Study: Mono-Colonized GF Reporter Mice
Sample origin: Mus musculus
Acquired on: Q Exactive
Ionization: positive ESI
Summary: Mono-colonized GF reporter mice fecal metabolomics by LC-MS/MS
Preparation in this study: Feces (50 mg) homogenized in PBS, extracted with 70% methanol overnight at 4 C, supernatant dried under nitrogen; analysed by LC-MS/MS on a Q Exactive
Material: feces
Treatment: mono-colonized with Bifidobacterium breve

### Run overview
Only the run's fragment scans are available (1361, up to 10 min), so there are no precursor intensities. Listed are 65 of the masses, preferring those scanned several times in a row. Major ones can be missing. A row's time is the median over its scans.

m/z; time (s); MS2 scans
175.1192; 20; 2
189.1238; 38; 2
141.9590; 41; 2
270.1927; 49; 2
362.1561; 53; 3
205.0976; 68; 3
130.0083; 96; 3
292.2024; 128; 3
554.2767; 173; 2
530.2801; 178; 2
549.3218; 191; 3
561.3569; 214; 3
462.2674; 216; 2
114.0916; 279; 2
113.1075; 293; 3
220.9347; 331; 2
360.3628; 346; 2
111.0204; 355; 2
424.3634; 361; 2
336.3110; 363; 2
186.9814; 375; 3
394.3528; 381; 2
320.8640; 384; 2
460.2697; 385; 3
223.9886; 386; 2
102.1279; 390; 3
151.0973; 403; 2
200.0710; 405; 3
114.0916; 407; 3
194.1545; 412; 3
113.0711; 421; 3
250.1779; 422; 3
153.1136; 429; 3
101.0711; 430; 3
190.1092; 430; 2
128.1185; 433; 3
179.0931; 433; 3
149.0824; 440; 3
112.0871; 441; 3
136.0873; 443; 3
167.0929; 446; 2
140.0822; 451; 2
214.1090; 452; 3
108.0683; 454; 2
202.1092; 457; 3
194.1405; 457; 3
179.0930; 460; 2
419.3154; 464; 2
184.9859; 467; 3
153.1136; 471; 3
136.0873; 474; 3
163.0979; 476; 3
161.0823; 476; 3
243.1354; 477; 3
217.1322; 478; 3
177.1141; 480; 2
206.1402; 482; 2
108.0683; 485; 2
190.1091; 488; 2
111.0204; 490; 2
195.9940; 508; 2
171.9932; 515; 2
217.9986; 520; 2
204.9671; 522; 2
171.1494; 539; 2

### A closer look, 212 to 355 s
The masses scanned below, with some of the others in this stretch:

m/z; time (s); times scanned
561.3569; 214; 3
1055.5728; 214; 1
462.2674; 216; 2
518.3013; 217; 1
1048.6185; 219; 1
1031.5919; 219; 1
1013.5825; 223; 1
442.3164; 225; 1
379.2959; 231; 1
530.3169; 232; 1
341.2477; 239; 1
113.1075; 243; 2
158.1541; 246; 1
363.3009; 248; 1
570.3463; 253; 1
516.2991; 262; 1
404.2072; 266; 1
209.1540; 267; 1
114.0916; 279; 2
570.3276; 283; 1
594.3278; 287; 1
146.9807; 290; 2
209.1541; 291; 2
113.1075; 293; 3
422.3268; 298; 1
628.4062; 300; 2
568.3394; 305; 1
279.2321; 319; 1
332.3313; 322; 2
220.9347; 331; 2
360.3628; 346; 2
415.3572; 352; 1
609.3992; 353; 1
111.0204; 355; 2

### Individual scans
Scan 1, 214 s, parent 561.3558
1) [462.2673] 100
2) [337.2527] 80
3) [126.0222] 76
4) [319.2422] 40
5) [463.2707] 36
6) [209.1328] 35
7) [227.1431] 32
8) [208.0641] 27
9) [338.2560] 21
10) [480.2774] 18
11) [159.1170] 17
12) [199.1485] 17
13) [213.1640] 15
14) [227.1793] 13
C28H53N2O7S+; most likely C28H49NO7S as [M+NH4]+. No structure assigned. Confidence 0.75.
Peak assignments:
480.2774 C26H42NO5S+
462.2673 C26H40NO4S+
337.2527 C16H37N2O3S+
319.2422 C16H35N2O2S+
227.1793 C17H23+
227.1431 C16H19O+
213.1640 C16H21+
208.0641 C7H14NO4S+
199.1485 C15H19+
159.1170 C12H15+
126.0222 C2H8NO3S+

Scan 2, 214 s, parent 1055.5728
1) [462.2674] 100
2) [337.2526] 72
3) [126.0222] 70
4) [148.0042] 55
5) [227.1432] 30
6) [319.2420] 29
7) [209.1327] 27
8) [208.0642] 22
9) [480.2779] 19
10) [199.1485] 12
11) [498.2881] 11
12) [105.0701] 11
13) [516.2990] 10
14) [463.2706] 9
Small ions: 105.0701 C8H9+. No formula scored well. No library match.

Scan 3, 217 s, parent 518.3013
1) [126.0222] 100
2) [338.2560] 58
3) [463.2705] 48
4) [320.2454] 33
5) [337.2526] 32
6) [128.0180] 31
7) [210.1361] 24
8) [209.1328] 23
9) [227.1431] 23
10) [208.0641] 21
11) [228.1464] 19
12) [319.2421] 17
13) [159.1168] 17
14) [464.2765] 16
Small ions: 159.1168 C12H15+. Ranked ion formulas (unconfirmed): C31H40N3O4+ 0.16. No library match.

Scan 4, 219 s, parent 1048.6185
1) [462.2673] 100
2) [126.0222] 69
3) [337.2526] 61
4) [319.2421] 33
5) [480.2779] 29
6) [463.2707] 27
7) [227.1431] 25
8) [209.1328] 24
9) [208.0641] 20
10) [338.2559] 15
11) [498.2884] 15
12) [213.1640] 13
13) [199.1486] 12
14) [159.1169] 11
[2M+NH4]+ of C26H45NO7S; probably Taurocholic acid, CC(CCC(=O)NCCS(=O)(=O)O)C1CCC2C3C(O)CC4CC(O)CCC4(C)C3CC(O)C12C or a near isomer. Confidence 0.75. Likely class: Steroids and steroid derivatives. This ion alone may not settle the call.
Peak assignments:
227.1431 C16H19O+
213.1640 C16H21+
208.0641 C7H14NO4S+
199.1486 C15H19+
159.1169 C12H15+
126.0222 C2H8NO3S+

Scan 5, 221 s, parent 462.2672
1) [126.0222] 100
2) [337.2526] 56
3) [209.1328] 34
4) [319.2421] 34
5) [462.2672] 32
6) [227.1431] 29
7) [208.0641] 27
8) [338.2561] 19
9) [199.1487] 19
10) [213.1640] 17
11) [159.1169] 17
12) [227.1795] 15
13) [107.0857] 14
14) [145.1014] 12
Ion formula probably C26H40NO4S+. Possibly formed in the source. Confidence 0.64.
Peak assignments:
462.2672 C26H40NO4S+ precursor
337.2526 C24H33O+
319.2421 C24H31+
227.1795 C17H23+
227.1431 C16H19O+
213.1640 C16H21+
209.1328 C16H17+
208.0641 C7H14NO4S+
199.1487 C15H19+
159.1169 C12H15+
145.1014 C11H13+
126.0222 C2H8NO3S+
107.0857 C8H11+

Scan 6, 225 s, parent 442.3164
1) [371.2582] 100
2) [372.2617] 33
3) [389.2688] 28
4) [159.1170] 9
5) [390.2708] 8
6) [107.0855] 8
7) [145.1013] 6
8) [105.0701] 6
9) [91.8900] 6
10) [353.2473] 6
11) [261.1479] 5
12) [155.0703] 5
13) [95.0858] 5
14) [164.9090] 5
C24H44NO6+; most likely C24H40O6 as [M+NH4]+. No structure assigned. Confidence 0.80. Likely class: Steroids and steroid derivatives.
Peak assignments:
389.2688 C24H37O4+ (2 H2O + NH3 lost)
371.2582 C24H35O3+
353.2473 C24H33O2+
159.1170 C12H15+
155.0703 C8H11O3+
145.1013 C11H13+
107.0855 C8H11+
105.0701 C8H9+
95.0858 C7H11+
Chance of each structure for C24H40O6 [M+NH4]+:
CC(CC(O)C(=O)O)C1(O)CCC2C3C(O)CC4CC(O)CCC4(C)C3CCC21C (8%)
CC(CCC(=O)O)C1CCC2C3C(O)CC4C(O)CC(O)CC4(C)C3CC(O)C12C (7%)
CC(CCC(=O)O)C1CCC2C3C(O)CC4CC(O)CCC4(CO)C3CC(O)C12C (5%)
CC(CC(O)C(=O)O)C1CC(O)C2C3C(O)CC4CC(O)CCC4(C)C3CCC12C (5%)
CC(CCC(=O)O)C1CCC2C3C(O)CC4(O)CC(O)CCC4(C)C3CC(O)C12C (4%)
something else (71%)

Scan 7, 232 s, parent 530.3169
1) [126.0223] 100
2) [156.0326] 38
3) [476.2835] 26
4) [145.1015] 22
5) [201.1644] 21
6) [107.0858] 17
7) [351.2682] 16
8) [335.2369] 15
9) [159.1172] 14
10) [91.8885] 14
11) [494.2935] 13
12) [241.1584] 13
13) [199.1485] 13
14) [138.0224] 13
C27H48NO7S+; most likely C27H47NO7S as [M+H]+. No structure assigned. Confidence 0.92. Likely class: Steroids and steroid derivatives.
Peak assignments:
494.2935 C27H44NO5S+ (2 H2O lost)
476.2835 C27H42NO4S+ (3 H2O lost)
351.2682 C25H35O+
335.2369 C24H31O+
241.1584 C17H21O+
201.1644 C15H21+
199.1485 C15H19+
159.1172 C12H15+
156.0326 C3H10NO4S+
145.1015 C11H13+
138.0224 C3H8NO3S+
126.0223 C2H8NO3S+
107.0858 C8H11+
Chance of each structure for C27H47NO7S [M+H]+:
CC(CCCC(=O)NCCS(=O)(=O)O)C1CCC2C3C(O)CC4CC(O)CCC4(C)C3CC(O)C12C (in silico) (15%)
CCC12C(O)CC3C(C(O)CC4CC(O)CCC43C)C1CCC2C(C)CCC(=O)NCCS(=O)(=O)O (3%)
something else (82%)

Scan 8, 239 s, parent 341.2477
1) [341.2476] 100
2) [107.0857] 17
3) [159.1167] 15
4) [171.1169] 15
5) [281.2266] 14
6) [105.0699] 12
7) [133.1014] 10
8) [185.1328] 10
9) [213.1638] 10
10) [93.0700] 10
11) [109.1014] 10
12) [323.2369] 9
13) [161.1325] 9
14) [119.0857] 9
Composition C23H33O2+; not identified further. Confidence 1.00. Likely class: Steroids and steroid derivatives.
Peak assignments:
341.2476 C23H33O2+ precursor
323.2369 C23H31O+ (H2O lost)
281.2266 C21H29+ (C2H4O2 lost)
213.1638 C16H21+
185.1328 C14H17+
171.1169 C13H15+
161.1325 C12H17+
159.1167 C12H15+
133.1014 C10H13+
119.0857 C9H11+
109.1014 C8H13+
107.0857 C8H11+
105.0699 C8H9+
93.0700 C7H9+

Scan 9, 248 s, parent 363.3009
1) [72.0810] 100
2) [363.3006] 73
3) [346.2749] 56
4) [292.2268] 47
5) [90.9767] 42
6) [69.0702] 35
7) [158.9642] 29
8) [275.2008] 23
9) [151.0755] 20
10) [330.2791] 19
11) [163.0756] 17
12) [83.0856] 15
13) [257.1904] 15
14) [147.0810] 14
Composition C22H39N2O2+; not identified further. This ion alone may not settle the call. Confidence 0.90.
Peak assignments:
363.3006 C22H39N2O2+ precursor
346.2749 C22H36NO2+ (NH3 lost)
292.2268 C18H30NO2+ (C4H9N lost)
275.2008 C18H27O2+ (C4H12N2 lost)
163.0756 C10H11O2+
151.0755 C9H11O2+
147.0810 C10H11O+
83.0856 C6H11+
72.0810 C4H10N+
69.0702 C5H9+

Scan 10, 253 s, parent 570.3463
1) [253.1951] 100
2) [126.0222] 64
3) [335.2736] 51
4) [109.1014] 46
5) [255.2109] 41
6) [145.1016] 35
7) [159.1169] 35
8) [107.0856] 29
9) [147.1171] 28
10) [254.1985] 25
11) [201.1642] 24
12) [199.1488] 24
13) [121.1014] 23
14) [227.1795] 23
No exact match. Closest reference: (((3a,7a,12a)-3,7,12-trihydroxy-24-oxocholan-22-en-24-yl)amino)ethanesulfonic acid, CC(C=CC(=O)NCCS(=O)(=O)O)C1CCC2C3C(O)CC4CC(O)CCC4(C)C3CC(O)C12C ([M+H]+ 514.2833), shifted by +56.0626 (+C4H8). (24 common, 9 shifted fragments) So [M+H]+ of C30H51NO7S. The formula is firmer than the structure.
Peak assignments:
255.2109 C19H27+
253.1951 C19H25+
227.1795 C17H23+
201.1642 C15H21+
199.1488 C15H19+
159.1169 C12H15+
147.1171 C11H15+
145.1016 C11H13+
126.0222 C2H8NO3S+
121.1014 C9H13+
109.1014 C8H13+
107.0856 C8H11+

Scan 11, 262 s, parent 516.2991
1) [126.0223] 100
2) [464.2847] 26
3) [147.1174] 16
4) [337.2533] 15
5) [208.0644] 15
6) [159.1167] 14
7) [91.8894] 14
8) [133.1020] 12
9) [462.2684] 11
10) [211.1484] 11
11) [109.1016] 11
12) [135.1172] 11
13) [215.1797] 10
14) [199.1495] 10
C26H46NO7S+; most likely C26H45NO7S as [M+H]+. No structure assigned. Confidence 0.90. Likely class: Steroids and steroid derivatives.
Peak assignments:
462.2684 C26H40NO4S+ (3 H2O lost)
337.2533 C24H33O+
215.1797 C16H23+
211.1484 C16H19+
208.0644 C7H14NO4S+
199.1495 C15H19+
159.1167 C12H15+
147.1174 C11H15+
135.1172 C10H15+
133.1020 C10H13+
126.0223 C2H8NO3S+
109.1016 C8H13+

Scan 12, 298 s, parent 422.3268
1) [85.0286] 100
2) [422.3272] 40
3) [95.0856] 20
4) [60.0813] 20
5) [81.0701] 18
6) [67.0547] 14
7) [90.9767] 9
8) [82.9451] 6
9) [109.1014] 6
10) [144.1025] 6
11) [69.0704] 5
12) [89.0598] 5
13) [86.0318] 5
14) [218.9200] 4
Composition C25H44NO4+; not identified further. Confidence 1.00. Likely class: Fatty Acyls.
Peak assignments:
422.3272 C25H44NO4+ precursor
144.1025 C7H14NO2+
109.1014 C8H13+
95.0856 C7H11+
85.0286 C4H5O2+
81.0701 C6H9+
69.0704 C5H9+
67.0547 C5H7+
60.0813 C3H10N+

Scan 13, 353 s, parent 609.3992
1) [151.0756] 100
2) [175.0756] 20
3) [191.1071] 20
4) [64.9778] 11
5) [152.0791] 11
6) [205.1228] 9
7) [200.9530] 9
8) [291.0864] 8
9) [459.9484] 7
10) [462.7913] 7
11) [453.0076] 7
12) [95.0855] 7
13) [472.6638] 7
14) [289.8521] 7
Ion formula probably C34H57O9+. This ion alone may not settle the call. Confidence 0.76.
Peak assignments:
291.0864 C15H15O6+
205.1228 C13H17O2+
191.1071 C12H15O2+
175.0756 C11H11O2+
151.0756 C9H11O2+
95.0855 C7H11+

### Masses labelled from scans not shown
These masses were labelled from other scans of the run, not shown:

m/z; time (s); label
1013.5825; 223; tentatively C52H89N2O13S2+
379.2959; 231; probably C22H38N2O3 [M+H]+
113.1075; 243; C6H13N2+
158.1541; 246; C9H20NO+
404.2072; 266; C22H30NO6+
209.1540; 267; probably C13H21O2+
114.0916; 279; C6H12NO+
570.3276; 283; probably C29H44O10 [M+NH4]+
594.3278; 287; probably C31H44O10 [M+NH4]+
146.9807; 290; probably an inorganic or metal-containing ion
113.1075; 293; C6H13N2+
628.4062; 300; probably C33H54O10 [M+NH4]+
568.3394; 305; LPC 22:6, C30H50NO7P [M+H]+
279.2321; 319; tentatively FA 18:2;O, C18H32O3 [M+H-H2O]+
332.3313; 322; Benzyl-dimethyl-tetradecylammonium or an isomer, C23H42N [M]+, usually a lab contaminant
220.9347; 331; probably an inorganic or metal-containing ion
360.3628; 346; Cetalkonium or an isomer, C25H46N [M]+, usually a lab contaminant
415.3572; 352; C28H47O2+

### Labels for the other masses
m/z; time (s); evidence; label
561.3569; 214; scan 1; probably C28H49NO7S [M+NH4]+
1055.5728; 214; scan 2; unknown
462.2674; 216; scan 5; tentatively C26H40NO4S+
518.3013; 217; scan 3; unknown
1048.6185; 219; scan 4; likely Taurocholic acid or an isomer, C26H45NO7S [2M+NH4]+
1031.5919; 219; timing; probably [2M+H]+ of the molecule that gives 1048.6185 (likely Taurocholic acid or an isomer)
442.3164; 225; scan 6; probably C24H40O6 [M+NH4]+
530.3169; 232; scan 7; probably C27H47NO7S [M+H]+
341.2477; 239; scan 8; C23H33O2+
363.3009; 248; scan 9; probably C22H39N2O2+
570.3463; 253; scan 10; probably C30H51NO7S [M+H]+
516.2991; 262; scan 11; probably C26H45NO7S [M+H]+
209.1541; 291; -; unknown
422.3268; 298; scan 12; C25H44NO4+
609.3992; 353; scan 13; tentatively C34H57O9+
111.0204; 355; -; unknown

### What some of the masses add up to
- At 219 s, 2 masses probably come from one molecule, likely Taurocholic acid or an isomer (C26H45NO7S): 1048.6185 [2M+NH4]+ and 1031.5919 [2M+H]+.